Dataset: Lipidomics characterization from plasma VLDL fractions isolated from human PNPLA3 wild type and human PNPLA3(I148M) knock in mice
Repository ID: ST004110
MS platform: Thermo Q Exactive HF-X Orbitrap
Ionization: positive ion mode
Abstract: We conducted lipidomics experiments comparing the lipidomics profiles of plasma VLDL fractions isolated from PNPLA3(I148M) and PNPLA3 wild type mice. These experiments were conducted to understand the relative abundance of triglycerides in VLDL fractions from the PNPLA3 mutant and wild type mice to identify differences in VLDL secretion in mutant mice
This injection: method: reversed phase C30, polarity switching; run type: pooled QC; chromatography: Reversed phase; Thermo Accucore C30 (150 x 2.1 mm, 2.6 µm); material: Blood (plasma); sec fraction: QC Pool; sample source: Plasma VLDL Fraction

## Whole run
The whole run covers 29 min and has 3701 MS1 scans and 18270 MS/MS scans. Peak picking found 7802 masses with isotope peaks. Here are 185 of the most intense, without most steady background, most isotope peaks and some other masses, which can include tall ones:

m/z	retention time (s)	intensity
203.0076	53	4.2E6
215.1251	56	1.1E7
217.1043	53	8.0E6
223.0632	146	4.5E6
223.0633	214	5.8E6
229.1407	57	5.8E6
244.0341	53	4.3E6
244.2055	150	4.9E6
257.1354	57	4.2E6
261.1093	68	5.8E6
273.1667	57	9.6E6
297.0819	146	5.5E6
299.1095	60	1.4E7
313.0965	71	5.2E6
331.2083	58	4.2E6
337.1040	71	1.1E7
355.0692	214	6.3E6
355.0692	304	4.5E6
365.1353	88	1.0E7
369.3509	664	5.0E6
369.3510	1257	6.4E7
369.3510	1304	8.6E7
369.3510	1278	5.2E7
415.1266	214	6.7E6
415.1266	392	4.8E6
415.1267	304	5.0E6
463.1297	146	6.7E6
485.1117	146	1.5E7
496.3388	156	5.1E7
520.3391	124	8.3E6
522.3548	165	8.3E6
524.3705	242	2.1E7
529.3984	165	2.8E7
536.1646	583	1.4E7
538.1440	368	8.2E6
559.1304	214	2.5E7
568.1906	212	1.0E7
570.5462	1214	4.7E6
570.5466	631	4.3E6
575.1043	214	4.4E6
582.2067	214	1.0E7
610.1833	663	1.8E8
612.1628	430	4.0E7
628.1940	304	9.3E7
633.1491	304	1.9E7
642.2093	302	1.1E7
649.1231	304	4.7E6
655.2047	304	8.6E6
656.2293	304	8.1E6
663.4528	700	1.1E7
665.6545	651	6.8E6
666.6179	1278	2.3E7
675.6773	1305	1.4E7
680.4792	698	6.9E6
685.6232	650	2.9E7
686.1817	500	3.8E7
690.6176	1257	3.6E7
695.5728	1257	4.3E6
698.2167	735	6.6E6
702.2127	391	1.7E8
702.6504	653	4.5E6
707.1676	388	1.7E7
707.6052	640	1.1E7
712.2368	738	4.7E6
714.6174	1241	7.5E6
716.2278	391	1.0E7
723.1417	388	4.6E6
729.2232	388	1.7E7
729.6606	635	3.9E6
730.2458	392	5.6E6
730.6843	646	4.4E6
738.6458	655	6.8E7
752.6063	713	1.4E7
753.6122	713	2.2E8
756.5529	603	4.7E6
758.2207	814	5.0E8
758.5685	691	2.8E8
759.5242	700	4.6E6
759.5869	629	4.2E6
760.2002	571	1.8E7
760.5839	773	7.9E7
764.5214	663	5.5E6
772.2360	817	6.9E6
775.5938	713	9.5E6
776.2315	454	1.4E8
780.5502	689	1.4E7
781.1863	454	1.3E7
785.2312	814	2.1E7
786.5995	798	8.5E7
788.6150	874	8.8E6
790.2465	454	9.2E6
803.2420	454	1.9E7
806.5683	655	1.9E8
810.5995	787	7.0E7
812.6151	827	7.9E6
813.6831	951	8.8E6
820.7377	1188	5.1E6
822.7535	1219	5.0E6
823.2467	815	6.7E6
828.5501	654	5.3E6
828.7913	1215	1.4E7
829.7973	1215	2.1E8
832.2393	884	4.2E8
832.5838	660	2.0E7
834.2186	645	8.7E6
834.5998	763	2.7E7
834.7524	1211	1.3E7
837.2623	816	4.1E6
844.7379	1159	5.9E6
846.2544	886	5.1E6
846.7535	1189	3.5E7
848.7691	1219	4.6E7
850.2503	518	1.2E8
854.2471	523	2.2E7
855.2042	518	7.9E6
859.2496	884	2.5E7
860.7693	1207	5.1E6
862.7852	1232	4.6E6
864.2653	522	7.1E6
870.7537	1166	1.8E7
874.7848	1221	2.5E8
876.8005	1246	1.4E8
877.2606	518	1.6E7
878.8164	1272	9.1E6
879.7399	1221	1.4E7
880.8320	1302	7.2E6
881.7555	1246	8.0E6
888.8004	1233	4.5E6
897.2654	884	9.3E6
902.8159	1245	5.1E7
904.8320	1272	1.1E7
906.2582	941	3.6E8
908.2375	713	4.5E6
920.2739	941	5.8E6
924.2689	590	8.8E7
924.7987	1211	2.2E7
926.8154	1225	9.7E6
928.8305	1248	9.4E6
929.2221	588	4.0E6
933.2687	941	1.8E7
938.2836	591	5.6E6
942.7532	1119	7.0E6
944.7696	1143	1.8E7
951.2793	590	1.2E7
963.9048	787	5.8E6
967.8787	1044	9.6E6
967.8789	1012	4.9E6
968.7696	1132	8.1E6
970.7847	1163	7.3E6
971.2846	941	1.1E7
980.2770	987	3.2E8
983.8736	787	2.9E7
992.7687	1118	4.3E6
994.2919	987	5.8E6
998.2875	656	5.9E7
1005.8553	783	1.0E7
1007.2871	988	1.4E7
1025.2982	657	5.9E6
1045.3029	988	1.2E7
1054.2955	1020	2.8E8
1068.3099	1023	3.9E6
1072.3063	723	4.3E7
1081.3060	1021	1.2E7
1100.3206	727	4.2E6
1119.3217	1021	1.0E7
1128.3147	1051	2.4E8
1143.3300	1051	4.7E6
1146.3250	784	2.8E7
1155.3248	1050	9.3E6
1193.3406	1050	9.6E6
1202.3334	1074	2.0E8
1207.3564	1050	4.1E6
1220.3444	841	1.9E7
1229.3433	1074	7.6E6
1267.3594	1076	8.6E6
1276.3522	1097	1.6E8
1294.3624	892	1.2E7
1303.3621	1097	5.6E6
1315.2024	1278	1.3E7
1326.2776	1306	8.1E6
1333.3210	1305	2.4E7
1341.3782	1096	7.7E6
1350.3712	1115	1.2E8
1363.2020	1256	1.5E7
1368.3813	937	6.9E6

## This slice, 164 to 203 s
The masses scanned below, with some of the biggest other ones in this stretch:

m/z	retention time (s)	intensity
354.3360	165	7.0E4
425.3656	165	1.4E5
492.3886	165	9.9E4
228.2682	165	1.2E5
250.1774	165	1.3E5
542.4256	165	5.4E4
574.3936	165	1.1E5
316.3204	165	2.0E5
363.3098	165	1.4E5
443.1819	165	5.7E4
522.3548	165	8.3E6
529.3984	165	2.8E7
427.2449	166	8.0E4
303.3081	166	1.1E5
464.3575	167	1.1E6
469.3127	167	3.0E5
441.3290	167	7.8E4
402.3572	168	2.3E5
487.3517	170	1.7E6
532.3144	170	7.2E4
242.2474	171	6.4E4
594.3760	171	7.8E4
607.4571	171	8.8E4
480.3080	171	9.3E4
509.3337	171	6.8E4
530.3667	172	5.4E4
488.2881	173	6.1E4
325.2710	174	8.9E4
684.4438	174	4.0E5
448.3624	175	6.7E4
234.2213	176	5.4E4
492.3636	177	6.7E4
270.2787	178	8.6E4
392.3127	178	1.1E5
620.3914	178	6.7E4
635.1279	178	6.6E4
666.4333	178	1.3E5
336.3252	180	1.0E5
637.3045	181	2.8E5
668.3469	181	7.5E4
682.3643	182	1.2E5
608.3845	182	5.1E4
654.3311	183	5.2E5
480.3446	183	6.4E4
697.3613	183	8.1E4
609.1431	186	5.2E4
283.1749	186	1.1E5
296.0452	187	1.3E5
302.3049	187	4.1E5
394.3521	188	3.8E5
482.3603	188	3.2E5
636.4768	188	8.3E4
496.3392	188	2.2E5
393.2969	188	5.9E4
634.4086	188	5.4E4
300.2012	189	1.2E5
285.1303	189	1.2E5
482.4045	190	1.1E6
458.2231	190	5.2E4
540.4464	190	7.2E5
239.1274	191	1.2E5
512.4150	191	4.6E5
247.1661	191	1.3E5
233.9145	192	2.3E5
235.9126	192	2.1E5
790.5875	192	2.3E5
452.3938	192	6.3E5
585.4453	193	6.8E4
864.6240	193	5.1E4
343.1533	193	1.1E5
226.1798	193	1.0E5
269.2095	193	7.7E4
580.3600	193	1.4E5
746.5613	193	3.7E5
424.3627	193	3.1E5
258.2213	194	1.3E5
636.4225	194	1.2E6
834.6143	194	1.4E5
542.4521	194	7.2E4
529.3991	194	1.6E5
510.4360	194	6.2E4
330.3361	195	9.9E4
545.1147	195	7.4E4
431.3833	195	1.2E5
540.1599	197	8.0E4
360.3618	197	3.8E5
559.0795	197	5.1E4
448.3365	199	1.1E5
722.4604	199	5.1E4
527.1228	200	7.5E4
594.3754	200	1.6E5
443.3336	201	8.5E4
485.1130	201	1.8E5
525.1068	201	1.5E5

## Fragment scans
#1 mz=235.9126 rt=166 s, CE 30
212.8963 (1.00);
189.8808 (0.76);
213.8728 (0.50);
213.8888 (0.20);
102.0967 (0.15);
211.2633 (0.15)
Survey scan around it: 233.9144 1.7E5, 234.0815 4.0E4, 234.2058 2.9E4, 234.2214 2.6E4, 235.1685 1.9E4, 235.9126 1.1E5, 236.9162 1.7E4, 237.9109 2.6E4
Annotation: Reads as inorganic or metal-containing ion. (p = 0.80)

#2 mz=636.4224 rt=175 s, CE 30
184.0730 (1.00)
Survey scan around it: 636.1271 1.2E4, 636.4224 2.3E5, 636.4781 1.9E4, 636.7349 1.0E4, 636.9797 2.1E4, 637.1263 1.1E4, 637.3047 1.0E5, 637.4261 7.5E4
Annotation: Ion formula probably C32H63NO9P+. (p = 0.65).
Fragment ions:
  m/z 184.0730 C5H15NO4P+

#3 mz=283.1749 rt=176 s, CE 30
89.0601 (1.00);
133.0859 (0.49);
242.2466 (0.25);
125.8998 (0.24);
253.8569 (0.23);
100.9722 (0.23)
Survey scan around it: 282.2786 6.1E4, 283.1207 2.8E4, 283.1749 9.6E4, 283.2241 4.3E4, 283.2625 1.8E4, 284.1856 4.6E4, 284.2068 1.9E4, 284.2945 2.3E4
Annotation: The ion is C12H27O7+. (p = 1.00). Likely class: Organooxygen compounds. Possibly formed in the source.
Fragment ions:
  m/z 89.0601 C4H9O2+
  m/z 133.0859 C6H13O3+

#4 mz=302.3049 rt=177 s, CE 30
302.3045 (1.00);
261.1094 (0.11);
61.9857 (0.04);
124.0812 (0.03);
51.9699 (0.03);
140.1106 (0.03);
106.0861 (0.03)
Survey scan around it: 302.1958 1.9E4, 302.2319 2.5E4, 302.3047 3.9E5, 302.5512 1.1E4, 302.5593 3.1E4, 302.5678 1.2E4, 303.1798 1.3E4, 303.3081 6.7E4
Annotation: Ion formula probably C18H40NO2+.

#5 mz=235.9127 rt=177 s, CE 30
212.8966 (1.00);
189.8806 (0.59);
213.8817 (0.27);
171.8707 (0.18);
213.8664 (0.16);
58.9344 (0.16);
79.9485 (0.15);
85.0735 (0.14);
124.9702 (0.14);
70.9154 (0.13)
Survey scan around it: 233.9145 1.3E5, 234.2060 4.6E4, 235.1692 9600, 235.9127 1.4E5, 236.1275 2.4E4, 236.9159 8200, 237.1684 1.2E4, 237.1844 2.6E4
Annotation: Reads as inorganic or metal-containing ion. (p = 0.80)

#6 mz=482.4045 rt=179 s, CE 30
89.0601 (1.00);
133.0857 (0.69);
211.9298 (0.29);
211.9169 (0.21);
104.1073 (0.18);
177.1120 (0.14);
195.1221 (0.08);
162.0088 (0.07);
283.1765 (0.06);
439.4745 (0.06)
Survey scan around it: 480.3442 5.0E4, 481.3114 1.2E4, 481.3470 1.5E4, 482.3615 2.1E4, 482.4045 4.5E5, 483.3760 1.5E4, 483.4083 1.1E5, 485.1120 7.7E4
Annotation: Ion C25H56NO7+, likely [M+NH4]+ of C25H52O7; structure open. (p = 0.84). Likely class: Organooxygen compounds.
Fragment ions:
  m/z 195.1221 C8H19O5+
Structure candidates for C25H52O7 [M+NH4]+, most likely first:
  27% CCCCCCCCCCCCCOCCOCCOCCOCCOCCOCCO
  8% CCCCCCCCCCCC(C)OCCOCCOCCOCCOCCOCCO (in silico)
  65% other

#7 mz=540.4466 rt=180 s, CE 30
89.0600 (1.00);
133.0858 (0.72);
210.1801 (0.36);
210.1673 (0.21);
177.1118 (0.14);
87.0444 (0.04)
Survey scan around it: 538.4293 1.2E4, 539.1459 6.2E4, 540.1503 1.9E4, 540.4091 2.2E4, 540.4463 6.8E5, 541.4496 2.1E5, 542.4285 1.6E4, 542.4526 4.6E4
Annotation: Tentatively CCCCCCCCCCCCCCOCCOCCOCCOCCOCCOCCOCCO or a related isomer (C28H58O8, [M+NH4]+). (p = 0.51). Likely class: Organooxygen compounds.
Fragment ions:
  m/z 87.0444 C4H7O2+
Structure candidates for C28H58O8 [M+NH4]+, most likely first:
  34% CCCCCCCCCCCCCCOCCOCCOCCOCCOCCOCCOCCO
  66% other

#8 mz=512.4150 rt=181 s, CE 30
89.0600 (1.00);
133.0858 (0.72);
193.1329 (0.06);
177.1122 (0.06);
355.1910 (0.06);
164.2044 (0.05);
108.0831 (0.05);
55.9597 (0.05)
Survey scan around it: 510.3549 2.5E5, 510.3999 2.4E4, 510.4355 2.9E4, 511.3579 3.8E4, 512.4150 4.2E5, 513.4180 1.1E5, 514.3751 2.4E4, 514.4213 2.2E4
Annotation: Tentatively Dodecylheptaglycol, CCCCCCCCCCCCOCCOCCOCCOCCOCCOCCOCCO or a related isomer (C26H54O8, [M+NH4]+). (p = 0.52). Likely class: Organooxygen compounds.
Fragment ions:
  m/z 89.0600 C4H9O2+
  m/z 133.0858 C6H13O3+
  m/z 177.1122 C8H17O4+
Structure candidates for C26H54O8 [M+NH4]+, most likely first:
  34% Dodecylheptaglycol, CCCCCCCCCCCCOCCOCCOCCOCCOCCOCCOCCO
  66% other

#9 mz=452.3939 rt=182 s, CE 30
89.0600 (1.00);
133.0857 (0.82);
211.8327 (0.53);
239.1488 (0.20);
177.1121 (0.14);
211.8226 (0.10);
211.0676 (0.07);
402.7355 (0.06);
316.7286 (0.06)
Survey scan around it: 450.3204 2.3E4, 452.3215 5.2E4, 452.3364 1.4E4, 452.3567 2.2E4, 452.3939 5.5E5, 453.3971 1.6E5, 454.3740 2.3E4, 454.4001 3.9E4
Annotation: Ion C24H54NO6+, likely [M+NH4]+ of C24H50O6; structure open. (p = 0.94). Likely class: Organooxygen compounds.
Fragment ions:
  m/z 239.1488 C10H23O6+

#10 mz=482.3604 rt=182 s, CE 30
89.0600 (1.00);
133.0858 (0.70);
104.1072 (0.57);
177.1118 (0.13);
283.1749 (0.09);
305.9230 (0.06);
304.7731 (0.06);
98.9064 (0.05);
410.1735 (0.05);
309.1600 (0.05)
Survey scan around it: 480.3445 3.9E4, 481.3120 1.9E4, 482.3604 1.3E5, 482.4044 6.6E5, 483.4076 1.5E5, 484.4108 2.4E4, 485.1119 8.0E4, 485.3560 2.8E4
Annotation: Ion C24H53NO6P+, likely [M+H]+ of C24H52NO6P; structure open. (p = 0.85) Likely class: Glycerophospholipids. The spectrum may be mixed.
Fragment ions:
  m/z 104.1072 C5H14NO+

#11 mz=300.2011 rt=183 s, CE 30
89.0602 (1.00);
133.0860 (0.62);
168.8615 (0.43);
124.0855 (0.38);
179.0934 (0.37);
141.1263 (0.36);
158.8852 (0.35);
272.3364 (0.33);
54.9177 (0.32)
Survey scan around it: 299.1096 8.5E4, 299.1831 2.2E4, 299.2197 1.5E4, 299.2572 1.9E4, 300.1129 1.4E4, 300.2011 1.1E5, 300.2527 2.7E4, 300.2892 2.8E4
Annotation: Ion formula probably C12H30NO7+. Another ion of the same compound would help confirm this.

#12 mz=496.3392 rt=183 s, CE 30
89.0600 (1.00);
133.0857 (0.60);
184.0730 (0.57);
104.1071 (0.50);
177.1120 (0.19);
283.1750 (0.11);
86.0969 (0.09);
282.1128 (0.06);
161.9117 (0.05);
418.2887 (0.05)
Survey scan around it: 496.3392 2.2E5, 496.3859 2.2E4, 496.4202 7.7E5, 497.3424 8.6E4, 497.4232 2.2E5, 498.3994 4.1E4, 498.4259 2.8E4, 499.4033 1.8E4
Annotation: The ion is C24H51NO7P+. (p = 0.99). Likely class: Glycerophospholipids.
Fragment ions:
  m/z 86.0969 C5H12N+
  m/z 104.1071 C5H14NO+
  m/z 184.0730 C5H15NO4P+

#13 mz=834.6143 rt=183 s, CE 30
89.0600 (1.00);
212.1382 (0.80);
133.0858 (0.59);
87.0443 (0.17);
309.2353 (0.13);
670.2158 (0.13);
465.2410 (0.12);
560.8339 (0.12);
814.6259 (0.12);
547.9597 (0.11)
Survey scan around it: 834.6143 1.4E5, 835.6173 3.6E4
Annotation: Ion formula probably C41H88NO15+. This scan alone may not settle the call.

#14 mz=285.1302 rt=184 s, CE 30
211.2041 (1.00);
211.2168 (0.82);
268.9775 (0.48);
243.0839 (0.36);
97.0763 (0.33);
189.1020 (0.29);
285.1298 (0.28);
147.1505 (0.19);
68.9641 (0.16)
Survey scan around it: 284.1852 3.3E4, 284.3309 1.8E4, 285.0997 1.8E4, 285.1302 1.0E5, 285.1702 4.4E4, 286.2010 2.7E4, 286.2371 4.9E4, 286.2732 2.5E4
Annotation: Mass differences fit C3H6 to 243.0839. No confident formula. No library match.

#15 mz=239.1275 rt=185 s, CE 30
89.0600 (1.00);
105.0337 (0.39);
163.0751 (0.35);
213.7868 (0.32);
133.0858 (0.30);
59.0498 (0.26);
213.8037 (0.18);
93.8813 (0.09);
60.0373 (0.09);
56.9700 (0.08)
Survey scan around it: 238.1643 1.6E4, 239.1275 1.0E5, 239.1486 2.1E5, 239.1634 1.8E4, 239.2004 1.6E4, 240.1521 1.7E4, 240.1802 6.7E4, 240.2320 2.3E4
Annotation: Ion C13H19O4+, likely [M+H]+ of C13H18O4; structure open. (p = 0.92). Likely class: Benzene and substituted derivatives.
Fragment ions:
  m/z 59.0498 C3H7O+
  m/z 89.0600 C4H9O2+
  m/z 105.0337 C7H5O+
  m/z 133.0858 C6H13O3+
  m/z 163.0751 C10H11O2+ (C3H8O2 lost)

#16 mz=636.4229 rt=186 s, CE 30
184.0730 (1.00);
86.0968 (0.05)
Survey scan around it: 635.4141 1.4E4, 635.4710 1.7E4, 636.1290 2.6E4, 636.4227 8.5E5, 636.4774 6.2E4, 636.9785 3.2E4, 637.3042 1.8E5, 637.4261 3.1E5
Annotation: Ion C32H63NO9P+, likely [M+H]+ of C32H62NO9P; structure open. (p = 0.85). Likely class: Glycerophospholipids.
Fragment ions:
  m/z 86.0968 C5H12N+
  m/z 184.0730 C5H15NO4P+

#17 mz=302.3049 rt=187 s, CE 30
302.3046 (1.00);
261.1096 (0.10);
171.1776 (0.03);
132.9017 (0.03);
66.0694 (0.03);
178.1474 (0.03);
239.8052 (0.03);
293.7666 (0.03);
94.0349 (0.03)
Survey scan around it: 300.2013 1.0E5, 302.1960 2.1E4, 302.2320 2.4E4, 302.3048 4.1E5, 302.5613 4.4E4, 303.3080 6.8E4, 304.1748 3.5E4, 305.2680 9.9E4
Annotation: Ion formula probably C18H40NO2+.

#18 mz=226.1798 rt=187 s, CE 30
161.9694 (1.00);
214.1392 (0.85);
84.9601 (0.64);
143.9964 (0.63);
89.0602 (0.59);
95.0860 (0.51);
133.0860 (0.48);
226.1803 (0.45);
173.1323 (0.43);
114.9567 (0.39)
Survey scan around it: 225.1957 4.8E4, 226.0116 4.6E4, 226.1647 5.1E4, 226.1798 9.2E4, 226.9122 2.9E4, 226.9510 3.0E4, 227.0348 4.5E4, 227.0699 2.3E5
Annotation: Ion formula probably C13H24NO2+. The call may need more than this one scan. Much of the strong signal is not assigned to this ion. The spectrum may be mixed.

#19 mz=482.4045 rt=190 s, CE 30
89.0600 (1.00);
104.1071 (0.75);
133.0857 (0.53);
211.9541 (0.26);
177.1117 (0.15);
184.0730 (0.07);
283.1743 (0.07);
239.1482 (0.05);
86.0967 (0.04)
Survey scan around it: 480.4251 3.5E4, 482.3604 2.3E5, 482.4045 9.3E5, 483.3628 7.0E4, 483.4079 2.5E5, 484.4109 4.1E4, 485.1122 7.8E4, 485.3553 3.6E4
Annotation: Ion formula probably C25H56NO7+. (p = 0.76).
Fragment ions:
  m/z 239.1482 C10H23O6+

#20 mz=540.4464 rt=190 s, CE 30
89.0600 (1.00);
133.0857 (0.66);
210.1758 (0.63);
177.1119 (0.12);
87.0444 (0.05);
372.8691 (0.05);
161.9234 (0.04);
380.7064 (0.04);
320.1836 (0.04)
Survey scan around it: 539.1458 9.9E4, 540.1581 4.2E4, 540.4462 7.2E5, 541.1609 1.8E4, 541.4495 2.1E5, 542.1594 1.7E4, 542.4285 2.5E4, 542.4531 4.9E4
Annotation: Tentatively CCCCCCCCCCCCCCOCCOCCOCCOCCOCCOCCOCCO or a related isomer (C28H58O8, [M+NH4]+). (p = 0.51). Likely class: Organooxygen compounds.
Fragment ions:
  m/z 87.0444 C4H7O2+
Structure candidates for C28H58O8 [M+NH4]+, most likely first:
  34% CCCCCCCCCCCCCCOCCOCCOCCOCCOCCOCCOCCO
  66% other

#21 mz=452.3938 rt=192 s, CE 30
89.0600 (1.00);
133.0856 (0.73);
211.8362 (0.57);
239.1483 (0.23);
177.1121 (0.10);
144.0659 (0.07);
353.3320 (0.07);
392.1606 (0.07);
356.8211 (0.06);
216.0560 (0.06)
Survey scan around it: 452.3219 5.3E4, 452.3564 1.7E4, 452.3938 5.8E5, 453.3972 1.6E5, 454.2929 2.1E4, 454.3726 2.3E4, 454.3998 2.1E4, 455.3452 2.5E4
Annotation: Ion C24H54NO6+, likely [M+NH4]+ of C24H50O6; structure open. (p = 0.93). Likely class: Organooxygen compounds.
Fragment ions:
  m/z 239.1483 C10H23O6+

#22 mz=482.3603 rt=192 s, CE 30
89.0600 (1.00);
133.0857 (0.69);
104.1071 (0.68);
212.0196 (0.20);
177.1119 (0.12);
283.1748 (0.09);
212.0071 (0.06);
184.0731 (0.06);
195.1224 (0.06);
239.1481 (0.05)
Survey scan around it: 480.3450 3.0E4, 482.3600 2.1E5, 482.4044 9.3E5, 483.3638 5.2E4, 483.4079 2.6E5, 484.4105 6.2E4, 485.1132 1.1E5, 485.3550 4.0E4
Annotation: Ion C24H53NO6P+, likely [M+H]+ of C24H52NO6P; structure open. (p = 0.85) Likely class: Glycerophospholipids. The spectrum may be mixed.
Fragment ions:
  m/z 104.1071 C5H14NO+
  m/z 184.0731 C5H15NO4P+

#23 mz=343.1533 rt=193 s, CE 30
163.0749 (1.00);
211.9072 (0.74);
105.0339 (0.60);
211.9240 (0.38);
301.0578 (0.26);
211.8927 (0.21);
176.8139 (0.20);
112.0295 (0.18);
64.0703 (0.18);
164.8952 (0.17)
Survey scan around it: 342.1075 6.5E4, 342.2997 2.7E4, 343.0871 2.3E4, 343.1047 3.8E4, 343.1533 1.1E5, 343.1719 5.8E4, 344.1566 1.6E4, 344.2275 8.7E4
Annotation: [M+H]+ of C20H22O5; probably Di(propylene glycol) dibenzoate, CC(COCC(C)OC(=O)c1ccccc1)OC(=O)c1ccccc1 or a near isomer. Much of the strong signal is not assigned to this ion. The spectrum may be mixed.

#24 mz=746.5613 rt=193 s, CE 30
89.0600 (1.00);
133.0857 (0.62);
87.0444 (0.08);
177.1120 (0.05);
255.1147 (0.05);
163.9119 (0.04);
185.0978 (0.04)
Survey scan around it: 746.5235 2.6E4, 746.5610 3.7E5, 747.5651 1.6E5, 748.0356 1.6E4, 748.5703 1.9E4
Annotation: Tentatively CCCCCCCCCCCCCOCCOCCOCCOCCOCCOCCOCCOCCOCCOCCOCCOCCO or a related isomer (C37H76O13, [M+NH4]+). (p = 0.52). Likely class: Organooxygen compounds.
Fragment ions:
  m/z 87.0444 C4H7O2+
  m/z 89.0600 C4H9O2+
  m/z 133.0857 C6H13O3+
  m/z 177.1120 C8H17O4+
Structure candidates for C37H76O13 [M+NH4]+, most likely first:
  41% CCCCCCCCCCCCCOCCOCCOCCOCCOCCOCCOCCOCCOCCOCCOCCOCCO
  4% CC(C)CCCCCCCCCCOCCOCCOCCOCCOCCOCCOCCOCCOCCOCCOCCOCCO
  55% other

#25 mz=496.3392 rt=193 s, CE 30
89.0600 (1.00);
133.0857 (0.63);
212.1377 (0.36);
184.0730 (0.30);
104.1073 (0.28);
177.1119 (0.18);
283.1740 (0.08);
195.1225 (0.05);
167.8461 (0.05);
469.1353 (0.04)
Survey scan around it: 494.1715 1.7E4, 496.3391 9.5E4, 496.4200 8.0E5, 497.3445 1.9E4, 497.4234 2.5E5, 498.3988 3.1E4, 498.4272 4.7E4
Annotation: The ion is C24H51NO7P+. (p = 0.98). Likely class: Glycerophospholipids.
Fragment ions:
  m/z 104.1073 C5H14NO+
  m/z 184.0730 C5H15NO4P+

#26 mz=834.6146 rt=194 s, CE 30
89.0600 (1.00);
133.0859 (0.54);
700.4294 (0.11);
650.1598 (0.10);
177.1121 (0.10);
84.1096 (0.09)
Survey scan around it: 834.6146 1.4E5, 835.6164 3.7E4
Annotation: Tentatively CCCCCCCCCCCCCOCCOCCOCCOCCOCCOCCOCCOCCOCCOCCOCCOCCOCCOCCO or a related isomer (C41H84O15, [M+NH4]+). (p = 0.51).
Fragment ions:
  m/z 89.0600 C4H9O2+
  m/z 133.0859 C6H13O3+
  m/z 177.1121 C8H17O4+
Structure candidates for C41H84O15 [M+NH4]+, most likely first:
  39% CCCCCCCCCCCCCOCCOCCOCCOCCOCCOCCOCCOCCOCCOCCOCCOCCOCCOCCO
  61% other

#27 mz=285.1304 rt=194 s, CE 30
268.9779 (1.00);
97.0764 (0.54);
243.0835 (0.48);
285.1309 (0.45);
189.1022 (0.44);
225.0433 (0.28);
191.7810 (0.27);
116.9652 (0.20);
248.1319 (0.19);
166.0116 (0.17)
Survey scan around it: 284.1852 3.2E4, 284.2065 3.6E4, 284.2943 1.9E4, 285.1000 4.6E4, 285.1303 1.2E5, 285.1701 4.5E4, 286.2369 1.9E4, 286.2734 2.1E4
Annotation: Mass differences fit C3H6 to 243.0835. No confident formula. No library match.

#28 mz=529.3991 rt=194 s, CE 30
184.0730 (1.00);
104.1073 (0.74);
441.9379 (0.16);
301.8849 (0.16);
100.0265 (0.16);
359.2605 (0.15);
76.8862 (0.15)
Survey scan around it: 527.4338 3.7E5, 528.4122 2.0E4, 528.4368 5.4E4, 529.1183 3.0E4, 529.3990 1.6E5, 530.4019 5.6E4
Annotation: Fragments with one fitting formula: 104.1073 C5H14NO+. Ranked ion formulas (unconfirmed): C32H53N2O4+ 0.41. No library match.

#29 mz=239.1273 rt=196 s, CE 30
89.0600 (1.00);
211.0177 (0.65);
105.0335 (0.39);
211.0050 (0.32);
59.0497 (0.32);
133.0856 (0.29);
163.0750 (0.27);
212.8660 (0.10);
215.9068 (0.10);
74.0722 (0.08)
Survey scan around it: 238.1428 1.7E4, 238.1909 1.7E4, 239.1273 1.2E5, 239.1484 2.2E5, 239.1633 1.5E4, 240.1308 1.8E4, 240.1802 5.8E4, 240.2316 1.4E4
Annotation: Ion formula probably C13H19O4+. (p = 0.73) The spectrum may be mixed.
Fragment ions:
  m/z 59.0497 C3H7O+
  m/z 89.0600 C4H9O2+
  m/z 105.0335 C7H5O+
  m/z 133.0856 C6H13O3+
  m/z 163.0750 C10H11O2+ (C3H8O2 lost)

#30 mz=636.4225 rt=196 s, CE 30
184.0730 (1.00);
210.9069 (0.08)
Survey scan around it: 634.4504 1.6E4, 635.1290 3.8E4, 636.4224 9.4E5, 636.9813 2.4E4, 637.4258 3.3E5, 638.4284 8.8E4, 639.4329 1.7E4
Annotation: The ion is C32H63NO9P+. (p = 0.91). Likely class: Glycerophospholipids.
Fragment ions:
  m/z 184.0730 C5H15NO4P+

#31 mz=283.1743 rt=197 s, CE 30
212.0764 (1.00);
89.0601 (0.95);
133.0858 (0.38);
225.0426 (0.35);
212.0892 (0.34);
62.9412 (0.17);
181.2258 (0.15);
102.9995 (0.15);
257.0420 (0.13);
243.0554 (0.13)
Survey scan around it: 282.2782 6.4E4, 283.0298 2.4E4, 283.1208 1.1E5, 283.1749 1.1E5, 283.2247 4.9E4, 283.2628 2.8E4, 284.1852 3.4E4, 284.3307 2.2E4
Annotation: Ion formula probably C12H27O7+. This scan alone may not settle the call. Much of the strong signal is not assigned to this ion. The spectrum may be mixed.

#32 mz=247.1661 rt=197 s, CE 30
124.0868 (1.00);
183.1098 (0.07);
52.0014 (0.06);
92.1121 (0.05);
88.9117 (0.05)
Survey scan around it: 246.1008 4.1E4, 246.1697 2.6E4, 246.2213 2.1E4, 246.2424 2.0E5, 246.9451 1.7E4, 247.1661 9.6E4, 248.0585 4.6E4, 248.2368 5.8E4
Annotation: The ion at 124.0868 would be the monomer if this is a proton-bound dimer. Fragments with one fitting formula: 124.0868 C6H10N3+. Ranked ion formulas (unconfirmed): C12H19N6+ 0.25. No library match.

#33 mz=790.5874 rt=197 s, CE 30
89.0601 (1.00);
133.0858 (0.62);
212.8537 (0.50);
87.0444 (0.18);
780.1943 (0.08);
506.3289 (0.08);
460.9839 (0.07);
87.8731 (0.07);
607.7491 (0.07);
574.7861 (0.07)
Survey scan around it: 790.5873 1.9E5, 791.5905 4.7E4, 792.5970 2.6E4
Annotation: Ion formula probably C39H84NO14+. The call may need more than this one scan. (p = 0.75).
Fragment ions:
  m/z 87.0444 C4H7O2+
  m/z 89.0601 C4H9O2+
  m/z 133.0858 C6H13O3+
Structure candidates for C39H80O14 [M+NH4]+, most likely first:
  19% CCCCCCCCCCCCCOCCOCCOCCOCCOCCOCCOCCOCCOCCOCCOCCOCCOCCO
  3% CC(C)CCCCCCCCCCOCCOCCOCCOCCOCCOCCOCCOCCOCCOCCOCCOCCOCCO
  78% other

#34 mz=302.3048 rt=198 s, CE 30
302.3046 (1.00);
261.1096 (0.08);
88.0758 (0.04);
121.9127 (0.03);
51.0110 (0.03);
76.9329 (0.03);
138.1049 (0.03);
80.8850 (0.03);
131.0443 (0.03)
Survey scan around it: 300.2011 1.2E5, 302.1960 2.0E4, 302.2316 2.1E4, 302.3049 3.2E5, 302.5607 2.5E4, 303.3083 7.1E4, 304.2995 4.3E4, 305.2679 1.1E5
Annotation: Ion formula probably C18H40NO2+.

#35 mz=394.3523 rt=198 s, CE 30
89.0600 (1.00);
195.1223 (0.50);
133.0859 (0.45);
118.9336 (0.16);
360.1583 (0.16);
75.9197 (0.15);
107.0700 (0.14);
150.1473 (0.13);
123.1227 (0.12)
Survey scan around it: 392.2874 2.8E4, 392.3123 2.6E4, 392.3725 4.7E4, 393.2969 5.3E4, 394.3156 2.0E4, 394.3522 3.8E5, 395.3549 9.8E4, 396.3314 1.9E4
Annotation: Ion C21H48NO5+, likely [M+NH4]+ of C21H44O5; structure open. (p = 0.94). Likely class: Organooxygen compounds.
Fragment ions:
  m/z 107.0700 C4H11O3+
  m/z 195.1223 C8H19O5+
Structure candidates for C21H44O5 [M+NH4]+, most likely first:
  9% 2-[2-[2-(2-tridecoxyethoxy)ethoxy]ethoxy]ethanol, CCCCCCCCCCCCCOCCOCCOCCOCCO
  6% 2-[2-[2-(2-tridecan-7-yloxyethoxy)ethoxy]ethoxy]ethanol, CCCCCCC(CCCCCC)OCCOCCOCCOCCO
  4% CCCCCCCCCCCC(C)OCCOCCOCCOCCO (in silico)
  81% other

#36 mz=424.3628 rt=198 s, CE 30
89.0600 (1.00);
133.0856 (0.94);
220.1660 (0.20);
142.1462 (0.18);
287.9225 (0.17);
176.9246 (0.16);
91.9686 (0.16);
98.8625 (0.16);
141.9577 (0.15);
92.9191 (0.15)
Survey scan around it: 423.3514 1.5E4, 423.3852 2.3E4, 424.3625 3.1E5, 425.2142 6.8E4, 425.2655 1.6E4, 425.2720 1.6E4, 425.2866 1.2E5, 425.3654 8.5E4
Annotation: Tentatively Laureth-5, CCCCCCCCCCCCOCCOCCOCCOCCOCCO or a related isomer (C22H46O6, [M+NH4]+). (p = 0.55).
Structure candidates for C22H46O6 [M+NH4]+, most likely first:
  16% Laureth-5, CCCCCCCCCCCCOCCOCCOCCOCCOCCO
  84% other

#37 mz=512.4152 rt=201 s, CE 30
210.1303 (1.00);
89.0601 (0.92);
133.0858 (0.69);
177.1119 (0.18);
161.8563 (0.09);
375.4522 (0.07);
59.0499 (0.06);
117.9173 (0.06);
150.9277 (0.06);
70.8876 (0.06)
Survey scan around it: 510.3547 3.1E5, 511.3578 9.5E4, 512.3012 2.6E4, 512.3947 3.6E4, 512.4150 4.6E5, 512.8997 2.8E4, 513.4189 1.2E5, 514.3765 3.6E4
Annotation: Fragments with one fitting formula: 133.0858 C6H13O3+, 89.0601 C4H9O2+. No confident formula. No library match.

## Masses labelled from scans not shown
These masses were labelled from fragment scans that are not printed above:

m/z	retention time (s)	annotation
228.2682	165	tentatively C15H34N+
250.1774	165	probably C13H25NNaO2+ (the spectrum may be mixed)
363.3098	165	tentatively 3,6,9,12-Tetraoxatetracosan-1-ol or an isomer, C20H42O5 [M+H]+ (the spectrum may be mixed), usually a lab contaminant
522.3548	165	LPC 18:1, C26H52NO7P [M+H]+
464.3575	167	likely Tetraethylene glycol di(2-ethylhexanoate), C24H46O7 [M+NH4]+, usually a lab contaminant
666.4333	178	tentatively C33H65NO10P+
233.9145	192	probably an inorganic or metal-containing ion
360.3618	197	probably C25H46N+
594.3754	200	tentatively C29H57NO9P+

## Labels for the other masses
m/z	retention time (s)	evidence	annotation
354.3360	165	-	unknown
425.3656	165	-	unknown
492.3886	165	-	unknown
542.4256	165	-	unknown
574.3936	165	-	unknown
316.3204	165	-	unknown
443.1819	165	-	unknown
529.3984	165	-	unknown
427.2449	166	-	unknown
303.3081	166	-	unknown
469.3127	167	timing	probably [M+Na]+ of the molecule that gives 464.3575 (likely Tetraethylene glycol di(2-ethylhexanoate)), usually a lab contaminant
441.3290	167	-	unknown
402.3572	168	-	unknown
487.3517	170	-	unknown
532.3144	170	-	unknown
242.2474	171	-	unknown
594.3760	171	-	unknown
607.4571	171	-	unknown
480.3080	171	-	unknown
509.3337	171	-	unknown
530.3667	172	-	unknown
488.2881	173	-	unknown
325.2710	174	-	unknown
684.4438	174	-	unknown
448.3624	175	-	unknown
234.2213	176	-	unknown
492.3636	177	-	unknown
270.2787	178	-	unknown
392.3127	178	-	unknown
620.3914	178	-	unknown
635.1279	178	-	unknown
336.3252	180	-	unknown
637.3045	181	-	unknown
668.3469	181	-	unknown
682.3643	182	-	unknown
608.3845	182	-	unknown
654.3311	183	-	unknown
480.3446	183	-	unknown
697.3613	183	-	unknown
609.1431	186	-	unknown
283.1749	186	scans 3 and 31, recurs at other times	C12H27O7+ (perhaps background, or a peak's tail)
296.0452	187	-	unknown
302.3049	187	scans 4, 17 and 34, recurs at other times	tentatively C18H40NO2+ (perhaps background, or a peak's tail)
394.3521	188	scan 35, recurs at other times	probably C21H44O5 [M+NH4]+ (perhaps background, or a peak's tail)
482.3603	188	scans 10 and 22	probably C24H52NO6P [M+H]+ (the spectrum may be mixed)
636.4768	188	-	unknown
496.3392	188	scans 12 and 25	C24H51NO7P+
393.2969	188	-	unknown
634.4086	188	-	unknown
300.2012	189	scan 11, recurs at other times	tentatively C12H30NO7+ (perhaps background, or a peak's tail)
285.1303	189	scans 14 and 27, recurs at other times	unknown (perhaps background, or a peak's tail)
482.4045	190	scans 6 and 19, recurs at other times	probably C25H52O7 [M+NH4]+ (perhaps background, or a peak's tail)
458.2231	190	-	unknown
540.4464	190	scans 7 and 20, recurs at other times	tentatively CCCCCCCCCCCCCCOCCOCCOCCOCCOCCOCCOCCO or an isomer, C28H58O8 [M+NH4]+, usually a lab contaminant (perhaps background, or a peak's tail)
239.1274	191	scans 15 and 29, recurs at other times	probably C13H18O4 [M+H]+ (perhaps background, or a peak's tail)
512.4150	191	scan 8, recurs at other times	tentatively Dodecylheptaglycol or an isomer, C26H54O8 [M+NH4]+, usually a lab contaminant (perhaps background, or a peak's tail)
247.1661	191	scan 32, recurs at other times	unknown (perhaps background, or a peak's tail)
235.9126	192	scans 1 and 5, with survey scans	probably an isotope peak of 233.9145
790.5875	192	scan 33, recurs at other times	tentatively C39H84NO14+ (perhaps background, or a peak's tail)
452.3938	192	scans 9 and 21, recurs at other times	probably C24H50O6 [M+NH4]+ (perhaps background, or a peak's tail)
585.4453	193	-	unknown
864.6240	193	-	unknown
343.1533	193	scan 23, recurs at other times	likely Di(propylene glycol) dibenzoate or an isomer, C20H22O5 [M+H]+ (the spectrum may be mixed), usually a lab contaminant (perhaps background, or a peak's tail)
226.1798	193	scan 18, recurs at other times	tentatively C13H24NO2+ (the spectrum may be mixed) (perhaps background, or a peak's tail)
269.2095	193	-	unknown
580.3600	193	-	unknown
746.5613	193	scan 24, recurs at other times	tentatively CCCCCCCCCCCCCOCCOCCOCCOCCOCCOCCOCCOCCOCCOCCOCCOCCO or an isomer, C37H76O13 [M+NH4]+, usually a lab contaminant (perhaps background, or a peak's tail)
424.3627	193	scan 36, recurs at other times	tentatively Laureth-5 or an isomer, C22H46O6 [M+NH4]+, usually a lab contaminant (perhaps background, or a peak's tail)
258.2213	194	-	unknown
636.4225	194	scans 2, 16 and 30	probably C32H62NO9P [M+H]+
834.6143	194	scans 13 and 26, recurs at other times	tentatively CCCCCCCCCCCCCOCCOCCOCCOCCOCCOCCOCCOCCOCCOCCOCCOCCOCCOCCO or an isomer, C41H84O15 [M+NH4]+, usually a lab contaminant (perhaps background, or a peak's tail)
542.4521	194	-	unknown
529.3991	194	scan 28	unknown
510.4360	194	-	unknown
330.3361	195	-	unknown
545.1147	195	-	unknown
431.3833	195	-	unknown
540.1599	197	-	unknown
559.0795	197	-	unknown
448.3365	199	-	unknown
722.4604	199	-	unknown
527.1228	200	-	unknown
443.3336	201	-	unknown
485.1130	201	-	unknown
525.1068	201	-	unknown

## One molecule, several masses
- At 167 s, 2 masses probably come from one molecule, likely Tetraethylene glycol di(2-ethylhexanoate) (C24H46O7), usually a lab contaminant: 464.3575 [M+NH4]+ and 469.3127 [M+Na]+.